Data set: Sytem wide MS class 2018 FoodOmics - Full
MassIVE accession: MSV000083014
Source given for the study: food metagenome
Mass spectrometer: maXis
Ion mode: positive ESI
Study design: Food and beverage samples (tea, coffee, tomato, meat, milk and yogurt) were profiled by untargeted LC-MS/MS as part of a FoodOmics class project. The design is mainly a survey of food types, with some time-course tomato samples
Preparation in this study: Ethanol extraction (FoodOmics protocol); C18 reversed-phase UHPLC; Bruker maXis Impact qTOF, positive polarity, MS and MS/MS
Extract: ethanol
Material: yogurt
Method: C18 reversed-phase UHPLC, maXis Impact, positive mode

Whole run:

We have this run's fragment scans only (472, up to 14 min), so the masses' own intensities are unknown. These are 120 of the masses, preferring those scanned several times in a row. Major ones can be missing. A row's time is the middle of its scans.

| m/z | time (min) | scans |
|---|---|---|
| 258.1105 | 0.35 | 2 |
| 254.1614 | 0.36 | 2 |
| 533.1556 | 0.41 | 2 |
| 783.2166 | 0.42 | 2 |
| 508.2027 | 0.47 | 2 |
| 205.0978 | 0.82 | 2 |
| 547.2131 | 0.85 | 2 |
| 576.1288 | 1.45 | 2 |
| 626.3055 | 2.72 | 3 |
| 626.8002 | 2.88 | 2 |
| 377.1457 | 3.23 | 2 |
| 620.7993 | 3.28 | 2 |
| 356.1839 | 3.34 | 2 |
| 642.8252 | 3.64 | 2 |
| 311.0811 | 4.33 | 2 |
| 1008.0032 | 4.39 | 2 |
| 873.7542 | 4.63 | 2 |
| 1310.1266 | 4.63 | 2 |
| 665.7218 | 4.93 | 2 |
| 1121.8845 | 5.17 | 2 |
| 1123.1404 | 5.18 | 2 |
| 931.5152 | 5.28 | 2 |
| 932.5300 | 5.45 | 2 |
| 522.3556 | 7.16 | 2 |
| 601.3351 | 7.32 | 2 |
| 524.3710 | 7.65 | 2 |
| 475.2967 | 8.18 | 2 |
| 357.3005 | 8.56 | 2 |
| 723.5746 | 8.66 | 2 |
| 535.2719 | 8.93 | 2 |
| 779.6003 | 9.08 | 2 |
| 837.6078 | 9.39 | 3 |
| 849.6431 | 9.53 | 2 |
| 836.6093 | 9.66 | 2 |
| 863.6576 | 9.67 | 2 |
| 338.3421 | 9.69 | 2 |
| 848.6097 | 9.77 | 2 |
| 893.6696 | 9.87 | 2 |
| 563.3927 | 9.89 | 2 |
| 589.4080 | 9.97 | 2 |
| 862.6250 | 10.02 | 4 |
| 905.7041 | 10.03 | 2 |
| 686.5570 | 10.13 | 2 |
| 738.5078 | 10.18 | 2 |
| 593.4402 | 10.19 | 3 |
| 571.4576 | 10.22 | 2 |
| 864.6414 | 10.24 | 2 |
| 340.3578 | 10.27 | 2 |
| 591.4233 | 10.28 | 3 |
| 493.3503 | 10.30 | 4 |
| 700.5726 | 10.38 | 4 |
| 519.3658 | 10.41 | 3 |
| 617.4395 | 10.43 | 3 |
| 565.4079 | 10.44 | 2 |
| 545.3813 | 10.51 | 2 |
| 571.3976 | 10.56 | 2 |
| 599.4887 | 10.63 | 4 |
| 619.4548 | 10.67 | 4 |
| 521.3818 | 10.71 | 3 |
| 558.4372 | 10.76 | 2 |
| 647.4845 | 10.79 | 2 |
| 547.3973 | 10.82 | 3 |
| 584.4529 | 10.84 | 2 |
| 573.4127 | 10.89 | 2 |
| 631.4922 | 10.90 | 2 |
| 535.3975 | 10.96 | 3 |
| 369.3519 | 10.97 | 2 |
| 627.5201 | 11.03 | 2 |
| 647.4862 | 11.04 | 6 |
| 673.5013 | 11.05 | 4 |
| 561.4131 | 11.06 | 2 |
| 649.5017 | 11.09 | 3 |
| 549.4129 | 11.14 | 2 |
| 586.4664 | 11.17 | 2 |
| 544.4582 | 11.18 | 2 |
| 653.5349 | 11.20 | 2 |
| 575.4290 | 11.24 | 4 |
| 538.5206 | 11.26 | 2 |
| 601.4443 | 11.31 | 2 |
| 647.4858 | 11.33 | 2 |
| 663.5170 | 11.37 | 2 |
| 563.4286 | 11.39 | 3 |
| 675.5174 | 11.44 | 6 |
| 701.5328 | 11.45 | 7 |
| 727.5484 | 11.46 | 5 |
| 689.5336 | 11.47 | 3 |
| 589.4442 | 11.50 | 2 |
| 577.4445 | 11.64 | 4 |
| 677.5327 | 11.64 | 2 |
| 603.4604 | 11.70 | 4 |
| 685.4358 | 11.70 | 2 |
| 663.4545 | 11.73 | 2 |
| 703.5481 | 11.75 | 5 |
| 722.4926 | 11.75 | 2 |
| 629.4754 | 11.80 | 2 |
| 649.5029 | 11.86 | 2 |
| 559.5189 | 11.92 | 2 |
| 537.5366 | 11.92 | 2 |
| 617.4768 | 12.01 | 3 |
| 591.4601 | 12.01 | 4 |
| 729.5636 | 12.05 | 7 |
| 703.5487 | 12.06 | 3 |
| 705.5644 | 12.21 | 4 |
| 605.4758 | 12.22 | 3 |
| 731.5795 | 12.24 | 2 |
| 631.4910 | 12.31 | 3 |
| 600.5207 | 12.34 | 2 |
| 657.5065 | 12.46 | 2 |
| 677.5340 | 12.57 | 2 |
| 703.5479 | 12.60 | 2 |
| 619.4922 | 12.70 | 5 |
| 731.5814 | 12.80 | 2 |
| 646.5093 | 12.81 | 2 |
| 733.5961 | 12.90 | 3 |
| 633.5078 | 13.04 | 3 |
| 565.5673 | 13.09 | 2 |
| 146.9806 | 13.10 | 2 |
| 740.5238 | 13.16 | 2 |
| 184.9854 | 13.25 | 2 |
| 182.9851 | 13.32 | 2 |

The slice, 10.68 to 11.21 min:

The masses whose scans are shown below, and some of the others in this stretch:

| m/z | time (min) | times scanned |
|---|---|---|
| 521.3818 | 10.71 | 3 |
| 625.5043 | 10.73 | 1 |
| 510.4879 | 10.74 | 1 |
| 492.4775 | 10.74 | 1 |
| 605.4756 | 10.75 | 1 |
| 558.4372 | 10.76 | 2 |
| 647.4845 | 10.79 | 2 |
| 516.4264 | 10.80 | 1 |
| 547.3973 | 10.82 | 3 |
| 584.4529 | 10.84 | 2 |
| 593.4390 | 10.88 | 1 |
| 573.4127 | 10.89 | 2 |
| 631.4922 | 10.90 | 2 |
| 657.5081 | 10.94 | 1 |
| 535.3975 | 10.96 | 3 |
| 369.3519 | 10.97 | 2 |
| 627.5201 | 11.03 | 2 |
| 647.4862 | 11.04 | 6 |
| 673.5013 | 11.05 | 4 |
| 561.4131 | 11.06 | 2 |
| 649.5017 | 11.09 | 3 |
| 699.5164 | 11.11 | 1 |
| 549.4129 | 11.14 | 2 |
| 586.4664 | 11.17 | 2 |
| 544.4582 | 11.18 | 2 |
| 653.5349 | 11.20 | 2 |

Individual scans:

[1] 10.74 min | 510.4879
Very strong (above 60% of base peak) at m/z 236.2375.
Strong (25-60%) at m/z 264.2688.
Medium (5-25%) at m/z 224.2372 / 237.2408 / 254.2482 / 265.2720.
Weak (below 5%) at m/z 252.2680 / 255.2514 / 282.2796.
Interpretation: Likely the lipid Cer 32:1;O2 (C32H63NO3, [M+H]+). Estimated probability 0.83.
Annotated peaks: 282.2796: C18H36NO+; 264.2688: C18H34N+; 254.2482: C16H32NO+; 236.2375: C16H30N+

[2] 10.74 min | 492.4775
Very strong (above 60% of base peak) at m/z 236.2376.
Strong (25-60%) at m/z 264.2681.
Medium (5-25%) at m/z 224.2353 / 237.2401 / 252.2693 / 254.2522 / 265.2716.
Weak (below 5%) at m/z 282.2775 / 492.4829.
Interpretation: Elutes with scan 1, and together they fit one molecule, C32H63NO3, as [M+H]+ there and [M+H-H2O]+ here. Tentatively the lipid Cer 32:1;O2 (C32H63NO3, [M+H-H2O]+). This ion alone may not settle the call. Estimated probability 0.57.
Annotated peaks: 492.4829: C32H62NO2+ precursor; 252.2693: C17H34N+; 236.2376: C16H30N+

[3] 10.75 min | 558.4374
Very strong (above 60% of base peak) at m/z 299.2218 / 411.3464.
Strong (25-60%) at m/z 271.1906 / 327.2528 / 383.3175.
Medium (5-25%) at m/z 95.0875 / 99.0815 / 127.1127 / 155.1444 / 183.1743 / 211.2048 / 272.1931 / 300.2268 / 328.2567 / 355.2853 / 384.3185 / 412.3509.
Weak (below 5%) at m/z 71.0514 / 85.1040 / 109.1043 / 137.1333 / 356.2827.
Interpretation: Best ion formula, uncertain: C31H60NO7+.

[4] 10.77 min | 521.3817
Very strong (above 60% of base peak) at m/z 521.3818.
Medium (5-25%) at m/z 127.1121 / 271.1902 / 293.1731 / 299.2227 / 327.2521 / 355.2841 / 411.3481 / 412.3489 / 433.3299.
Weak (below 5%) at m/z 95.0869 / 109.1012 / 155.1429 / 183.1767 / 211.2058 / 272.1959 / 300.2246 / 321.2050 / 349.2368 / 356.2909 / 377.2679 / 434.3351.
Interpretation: C29H54NaO6+; most likely C29H54O6 as [M+Na]+. No structure assigned. Estimated probability 0.99. Likely class: Glycerolipids.
Annotated peaks: 521.3818: C29H54NaO6+ precursor; 433.3299: C25H46NaO4+ (C4H8O2 lost); 411.3481: C25H47O4+; 377.2679: C21H38NaO4+; 355.2841: C19H40NaO4+; 349.2368: C19H34NaO4+; 327.2521: C17H36NaO4+; 321.2050: C17H30NaO4+; 299.2227: C17H31O4+; 293.1731: C15H26NaO4+; 211.2058: C14H27O+; 155.1429: C10H19O+; 127.1121: C8H15O+; 109.1012: C8H13+; 95.0869: C7H11+

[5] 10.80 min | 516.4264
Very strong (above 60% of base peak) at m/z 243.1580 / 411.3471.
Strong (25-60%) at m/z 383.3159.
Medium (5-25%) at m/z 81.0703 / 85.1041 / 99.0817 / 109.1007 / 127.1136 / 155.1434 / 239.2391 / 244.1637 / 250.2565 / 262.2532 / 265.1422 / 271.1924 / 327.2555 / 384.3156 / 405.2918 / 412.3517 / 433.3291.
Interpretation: The ion is C29H58NO6+. Estimated probability 0.97. Likely class: Glycerolipids. This ion alone may not settle the call.
Annotated peaks: 411.3471: C25H47O4+; 383.3159: C23H43O4+; 327.2555: C19H35O4+; 271.1924: C15H27O4+; 262.2532: C18H32N+; 155.1434: C10H19O+; 109.1007: C8H13+; 99.0817: C6H11O+; 81.0703: C6H9+

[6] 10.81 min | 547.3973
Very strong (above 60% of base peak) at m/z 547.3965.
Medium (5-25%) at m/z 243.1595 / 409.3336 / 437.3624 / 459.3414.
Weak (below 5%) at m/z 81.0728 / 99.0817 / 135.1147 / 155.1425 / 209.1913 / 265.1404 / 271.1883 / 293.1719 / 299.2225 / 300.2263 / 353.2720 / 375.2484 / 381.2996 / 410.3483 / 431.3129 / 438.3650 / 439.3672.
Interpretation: Best ion formula, uncertain: C31H56NaO6+.
Annotated peaks: 547.3965: C31H56NaO6+ precursor; 437.3624: C25H50NaO4+; 409.3336: C25H45O4+; 381.2996: C21H42NaO4+; 299.2225: C17H31O4+; 271.1883: C13H28NaO4+; 243.1595: C13H23O4+; 209.1913: C14H25O+; 99.0817: C6H11O+

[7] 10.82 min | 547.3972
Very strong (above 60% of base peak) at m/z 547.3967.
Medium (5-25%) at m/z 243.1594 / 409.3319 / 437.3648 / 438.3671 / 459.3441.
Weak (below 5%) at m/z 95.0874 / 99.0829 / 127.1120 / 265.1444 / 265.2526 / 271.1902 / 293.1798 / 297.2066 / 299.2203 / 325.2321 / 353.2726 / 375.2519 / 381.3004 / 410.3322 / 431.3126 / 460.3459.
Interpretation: Best ion formula, uncertain: C31H56NaO6+.
Annotated peaks: 547.3967: C31H56NaO6+ precursor; 437.3648: C27H49O4+; 375.2519: C21H36NaO4+; 299.2203: C15H32NaO4+; 297.2066: C17H29O4+; 265.1444: C15H21O4+; 243.1594: C13H23O4+; 127.1120: C8H15O+

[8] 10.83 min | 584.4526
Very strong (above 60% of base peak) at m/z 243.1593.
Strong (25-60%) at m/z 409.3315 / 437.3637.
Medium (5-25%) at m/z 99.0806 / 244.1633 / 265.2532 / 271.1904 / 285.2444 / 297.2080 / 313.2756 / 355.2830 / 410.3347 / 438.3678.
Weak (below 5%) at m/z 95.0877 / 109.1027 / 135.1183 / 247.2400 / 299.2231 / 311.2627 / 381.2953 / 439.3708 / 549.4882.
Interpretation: Best ion formula, uncertain: C33H62NO7+. The call may need more than this one scan. Estimated probability 0.57.
Annotated peaks: 437.3637: C27H49O4+; 409.3315: C25H45O4+; 313.2756: C19H37O3+; 299.2231: C17H31O4+; 297.2080: C17H29O4+; 285.2444: C17H33O3+; 265.2532: C18H33O+; 243.1593: C13H23O4+; 99.0806: C6H11O+

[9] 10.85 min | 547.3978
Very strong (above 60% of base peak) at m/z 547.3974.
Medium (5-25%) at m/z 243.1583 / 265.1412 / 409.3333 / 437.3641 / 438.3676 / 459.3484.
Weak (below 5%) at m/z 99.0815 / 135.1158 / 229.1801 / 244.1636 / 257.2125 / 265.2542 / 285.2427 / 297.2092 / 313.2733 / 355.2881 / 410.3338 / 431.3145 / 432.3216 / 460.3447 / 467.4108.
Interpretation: Best ion formula, uncertain: C31H56NaO6+.
Annotated peaks: 547.3974: C31H56NaO6+ precursor; 459.3484: C29H47O4+; 437.3641: C27H49O4+; 431.3145: C25H44NaO4+; 409.3333: C25H45O4+; 285.2427: C17H33O3+; 265.2542: C18H33O+; 265.1412: C13H22NaO4+; 257.2125: C15H29O3+; 243.1583: C11H24NaO4+; 229.1801: C13H25O3+; 99.0815: C6H11O+

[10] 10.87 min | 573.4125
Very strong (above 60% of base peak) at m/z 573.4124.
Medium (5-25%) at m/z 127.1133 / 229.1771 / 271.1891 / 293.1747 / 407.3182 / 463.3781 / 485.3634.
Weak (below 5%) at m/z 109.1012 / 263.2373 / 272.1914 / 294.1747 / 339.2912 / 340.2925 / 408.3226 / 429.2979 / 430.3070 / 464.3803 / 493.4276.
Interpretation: Best ion formula, uncertain: C33H58NaO6+.
Annotated peaks: 573.4124: C33H58NaO6+ precursor; 493.4276: C31H57O4+ (C2HNaO2 lost); 463.3781: C27H52NaO4+; 429.2979: C25H42NaO4+; 407.3182: C25H43O4+; 339.2912: C21H39O3+; 271.1891: C13H28NaO4+; 263.2373: C18H31O+; 127.1133: C8H15O+; 109.1012: C8H13+

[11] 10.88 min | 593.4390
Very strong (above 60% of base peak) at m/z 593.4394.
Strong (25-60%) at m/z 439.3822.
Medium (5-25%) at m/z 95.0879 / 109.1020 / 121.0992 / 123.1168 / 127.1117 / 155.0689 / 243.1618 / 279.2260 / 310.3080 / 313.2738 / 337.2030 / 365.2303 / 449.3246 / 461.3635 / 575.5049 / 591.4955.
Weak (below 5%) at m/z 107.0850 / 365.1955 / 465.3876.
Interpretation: Best ion formula, uncertain: C33H62NaO7+. This scan alone may not settle the call.

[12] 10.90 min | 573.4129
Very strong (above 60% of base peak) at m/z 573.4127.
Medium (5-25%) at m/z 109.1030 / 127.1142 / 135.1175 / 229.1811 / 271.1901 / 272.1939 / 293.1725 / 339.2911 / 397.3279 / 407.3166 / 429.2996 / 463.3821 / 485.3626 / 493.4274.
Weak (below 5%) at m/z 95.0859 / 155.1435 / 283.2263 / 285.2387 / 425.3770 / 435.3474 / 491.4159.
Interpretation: Best ion formula, uncertain: C33H58NaO6+.
Annotated peaks: 573.4127: C33H58NaO6+ precursor; 493.4274: C31H57O4+ (C2HNaO2 lost); 485.3626: C29H50NaO4+ (C4H8O2 lost); 429.2996: C25H42NaO4+; 425.3770: C28H50NaO+; 407.3166: C25H43O4+; 339.2911: C21H39O3+; 293.1725: C15H26NaO4+; 283.2263: C15H32NaO3+; 271.1901: C13H28NaO4+; 229.1811: C13H25O3+; 155.1435: C10H19O+; 135.1175: C10H15+; 95.0859: C7H11+

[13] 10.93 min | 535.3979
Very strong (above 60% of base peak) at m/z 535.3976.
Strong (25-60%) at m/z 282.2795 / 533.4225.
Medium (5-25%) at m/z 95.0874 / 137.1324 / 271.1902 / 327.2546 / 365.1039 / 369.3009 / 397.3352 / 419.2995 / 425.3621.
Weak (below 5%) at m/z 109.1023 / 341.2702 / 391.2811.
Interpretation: Best ion formula, uncertain: C30H56NaO6+.

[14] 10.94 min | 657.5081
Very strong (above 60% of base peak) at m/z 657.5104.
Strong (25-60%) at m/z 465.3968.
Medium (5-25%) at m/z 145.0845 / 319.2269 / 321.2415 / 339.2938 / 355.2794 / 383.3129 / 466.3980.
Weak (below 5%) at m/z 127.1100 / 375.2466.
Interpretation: Best ion formula, uncertain: C39H70NaO6+.
Annotated peaks: 657.5104: C39H70NaO6+ precursor; 465.3968: C29H53O4+; 321.2415: C18H34NaO3+; 319.2269: C18H32NaO3+

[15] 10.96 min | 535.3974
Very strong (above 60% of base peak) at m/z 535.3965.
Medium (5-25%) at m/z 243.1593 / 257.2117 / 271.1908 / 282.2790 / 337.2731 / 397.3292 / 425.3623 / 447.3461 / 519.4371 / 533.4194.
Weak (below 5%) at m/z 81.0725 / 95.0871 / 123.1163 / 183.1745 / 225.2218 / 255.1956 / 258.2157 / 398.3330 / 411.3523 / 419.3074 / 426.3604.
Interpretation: The ion is C30H56NaO6+. This scan alone may not settle the call.

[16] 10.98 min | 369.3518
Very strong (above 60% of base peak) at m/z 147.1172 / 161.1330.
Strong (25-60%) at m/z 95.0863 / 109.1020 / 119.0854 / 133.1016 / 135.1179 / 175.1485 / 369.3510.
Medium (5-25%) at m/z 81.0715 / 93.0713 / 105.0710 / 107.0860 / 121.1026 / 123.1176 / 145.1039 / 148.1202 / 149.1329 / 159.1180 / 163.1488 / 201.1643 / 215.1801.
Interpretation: The ion is C27H45+. Estimated probability 1.00. Likely class: Steroids and steroid derivatives.
Annotated peaks: 369.3510: C27H45+ precursor; 215.1801: C16H23+; 201.1643: C15H21+; 175.1485: C13H19+; 163.1488: C12H19+; 161.1330: C12H17+; 159.1180: C12H15+; 149.1329: C11H17+; 147.1172: C11H15+; 135.1179: C10H15+; 133.1016: C10H13+; 123.1176: C9H15+; 121.1026: C9H13+; 119.0854: C9H11+; 109.1020: C8H13+; 107.0860: C8H11+; 105.0710: C8H9+; 95.0863: C7H11+

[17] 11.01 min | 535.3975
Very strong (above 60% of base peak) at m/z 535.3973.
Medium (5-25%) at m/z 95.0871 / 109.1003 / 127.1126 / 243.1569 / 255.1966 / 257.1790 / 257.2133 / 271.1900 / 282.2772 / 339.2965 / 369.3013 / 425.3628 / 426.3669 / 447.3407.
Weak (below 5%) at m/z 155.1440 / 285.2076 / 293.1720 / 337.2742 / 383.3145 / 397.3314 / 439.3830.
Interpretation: The ion is C30H56NaO6+. Estimated probability 0.97. Likely class: Glycerolipids.
Annotated peaks: 535.3973: C30H56NaO6+ precursor; 397.3314: C22H46NaO4+; 383.3145: C21H44NaO4+; 369.3013: C22H41O4+; 337.2742: C21H37O3+; 285.2076: C16H29O4+; 271.1900: C13H28NaO4+; 255.1966: C15H27O3+; 243.1569: C11H24NaO4+; 155.1440: C10H19O+; 127.1126: C8H15O+

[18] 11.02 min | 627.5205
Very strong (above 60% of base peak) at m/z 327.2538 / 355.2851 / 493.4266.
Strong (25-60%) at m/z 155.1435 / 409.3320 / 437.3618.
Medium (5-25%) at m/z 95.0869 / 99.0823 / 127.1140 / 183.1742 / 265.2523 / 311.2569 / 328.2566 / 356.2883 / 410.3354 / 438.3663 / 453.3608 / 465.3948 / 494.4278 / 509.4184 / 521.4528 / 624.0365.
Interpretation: Fragments with one fitting formula: 155.1435 C10H19O+. Formula: undetermined. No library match.

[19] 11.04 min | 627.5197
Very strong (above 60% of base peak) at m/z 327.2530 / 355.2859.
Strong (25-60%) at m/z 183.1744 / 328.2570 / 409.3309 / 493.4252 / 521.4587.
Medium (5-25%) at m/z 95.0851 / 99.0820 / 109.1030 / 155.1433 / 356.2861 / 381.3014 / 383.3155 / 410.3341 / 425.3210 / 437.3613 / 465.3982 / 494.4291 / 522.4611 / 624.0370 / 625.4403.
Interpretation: Fragments with one fitting formula: 155.1433 C10H19O+. Formula: undetermined. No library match.

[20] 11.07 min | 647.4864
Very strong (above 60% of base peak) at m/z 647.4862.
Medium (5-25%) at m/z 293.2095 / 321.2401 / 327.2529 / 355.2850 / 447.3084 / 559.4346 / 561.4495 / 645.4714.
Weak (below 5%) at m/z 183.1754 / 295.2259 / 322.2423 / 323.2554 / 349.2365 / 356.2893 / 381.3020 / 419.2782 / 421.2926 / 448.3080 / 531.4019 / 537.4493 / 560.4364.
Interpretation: Formula: undetermined. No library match.

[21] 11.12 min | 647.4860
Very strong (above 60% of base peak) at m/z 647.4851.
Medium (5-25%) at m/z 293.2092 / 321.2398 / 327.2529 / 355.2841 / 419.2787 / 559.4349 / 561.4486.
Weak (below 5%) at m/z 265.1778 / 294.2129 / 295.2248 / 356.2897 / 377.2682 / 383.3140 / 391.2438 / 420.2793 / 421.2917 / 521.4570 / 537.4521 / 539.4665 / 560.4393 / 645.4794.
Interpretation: Formula: undetermined. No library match.

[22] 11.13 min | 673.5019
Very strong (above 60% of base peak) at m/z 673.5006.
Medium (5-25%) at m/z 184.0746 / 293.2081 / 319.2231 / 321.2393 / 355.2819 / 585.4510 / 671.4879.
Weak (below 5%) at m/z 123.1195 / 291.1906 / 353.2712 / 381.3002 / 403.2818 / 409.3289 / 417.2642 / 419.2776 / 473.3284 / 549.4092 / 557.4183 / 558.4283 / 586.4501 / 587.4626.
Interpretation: Formula: undetermined. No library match.

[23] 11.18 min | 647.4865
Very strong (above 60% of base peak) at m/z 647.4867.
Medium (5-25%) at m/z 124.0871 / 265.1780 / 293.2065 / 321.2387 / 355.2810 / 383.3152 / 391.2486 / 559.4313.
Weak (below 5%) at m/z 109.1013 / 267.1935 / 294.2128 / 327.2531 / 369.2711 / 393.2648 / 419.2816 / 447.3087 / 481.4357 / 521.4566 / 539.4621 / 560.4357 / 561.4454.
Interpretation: Fragments with one fitting formula: 124.0871 C6H10N3+, 109.1013 C8H13+. Formula: undetermined. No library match.

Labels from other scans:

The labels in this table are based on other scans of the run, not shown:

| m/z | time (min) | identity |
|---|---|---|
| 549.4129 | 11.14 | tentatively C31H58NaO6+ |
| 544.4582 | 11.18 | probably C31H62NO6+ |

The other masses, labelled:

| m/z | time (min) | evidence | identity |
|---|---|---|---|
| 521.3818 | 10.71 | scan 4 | probably C29H54O6 [M+Na]+ |
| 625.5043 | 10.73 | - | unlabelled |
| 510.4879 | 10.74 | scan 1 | likely Cer 32:1;O2, C32H63NO3 [M+H]+ |
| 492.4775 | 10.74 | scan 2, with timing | probably [M+H-H2O]+ of the molecule that gives 510.4879 (likely Cer 32:1;O2) |
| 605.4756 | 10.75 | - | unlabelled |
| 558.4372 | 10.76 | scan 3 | tentatively C31H60NO7+ |
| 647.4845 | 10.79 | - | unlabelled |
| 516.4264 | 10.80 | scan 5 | probably C29H58NO6+ |
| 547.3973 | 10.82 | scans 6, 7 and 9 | tentatively C31H56NaO6+ |
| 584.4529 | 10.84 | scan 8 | tentatively C33H62NO7+ |
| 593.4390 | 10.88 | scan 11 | tentatively C33H62NaO7+ |
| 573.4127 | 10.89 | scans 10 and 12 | tentatively C33H58NaO6+ |
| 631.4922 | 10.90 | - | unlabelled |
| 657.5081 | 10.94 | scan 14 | tentatively C39H70NaO6+ |
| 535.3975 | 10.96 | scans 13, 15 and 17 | tentatively C30H56NaO6+ |
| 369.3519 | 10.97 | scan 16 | C27H45+ |
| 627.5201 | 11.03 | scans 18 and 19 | unlabelled |
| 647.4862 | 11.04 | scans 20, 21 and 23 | unlabelled |
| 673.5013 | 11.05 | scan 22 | unlabelled |
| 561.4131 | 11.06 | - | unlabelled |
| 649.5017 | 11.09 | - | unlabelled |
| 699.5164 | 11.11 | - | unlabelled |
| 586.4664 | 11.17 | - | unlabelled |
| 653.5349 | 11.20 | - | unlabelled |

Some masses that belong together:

- At 10.74 min, 2 masses probably come from one molecule, likely Cer 32:1;O2 (C32H63NO3): 510.4879 [M+H]+ and 492.4775 [M+H-H2O]+.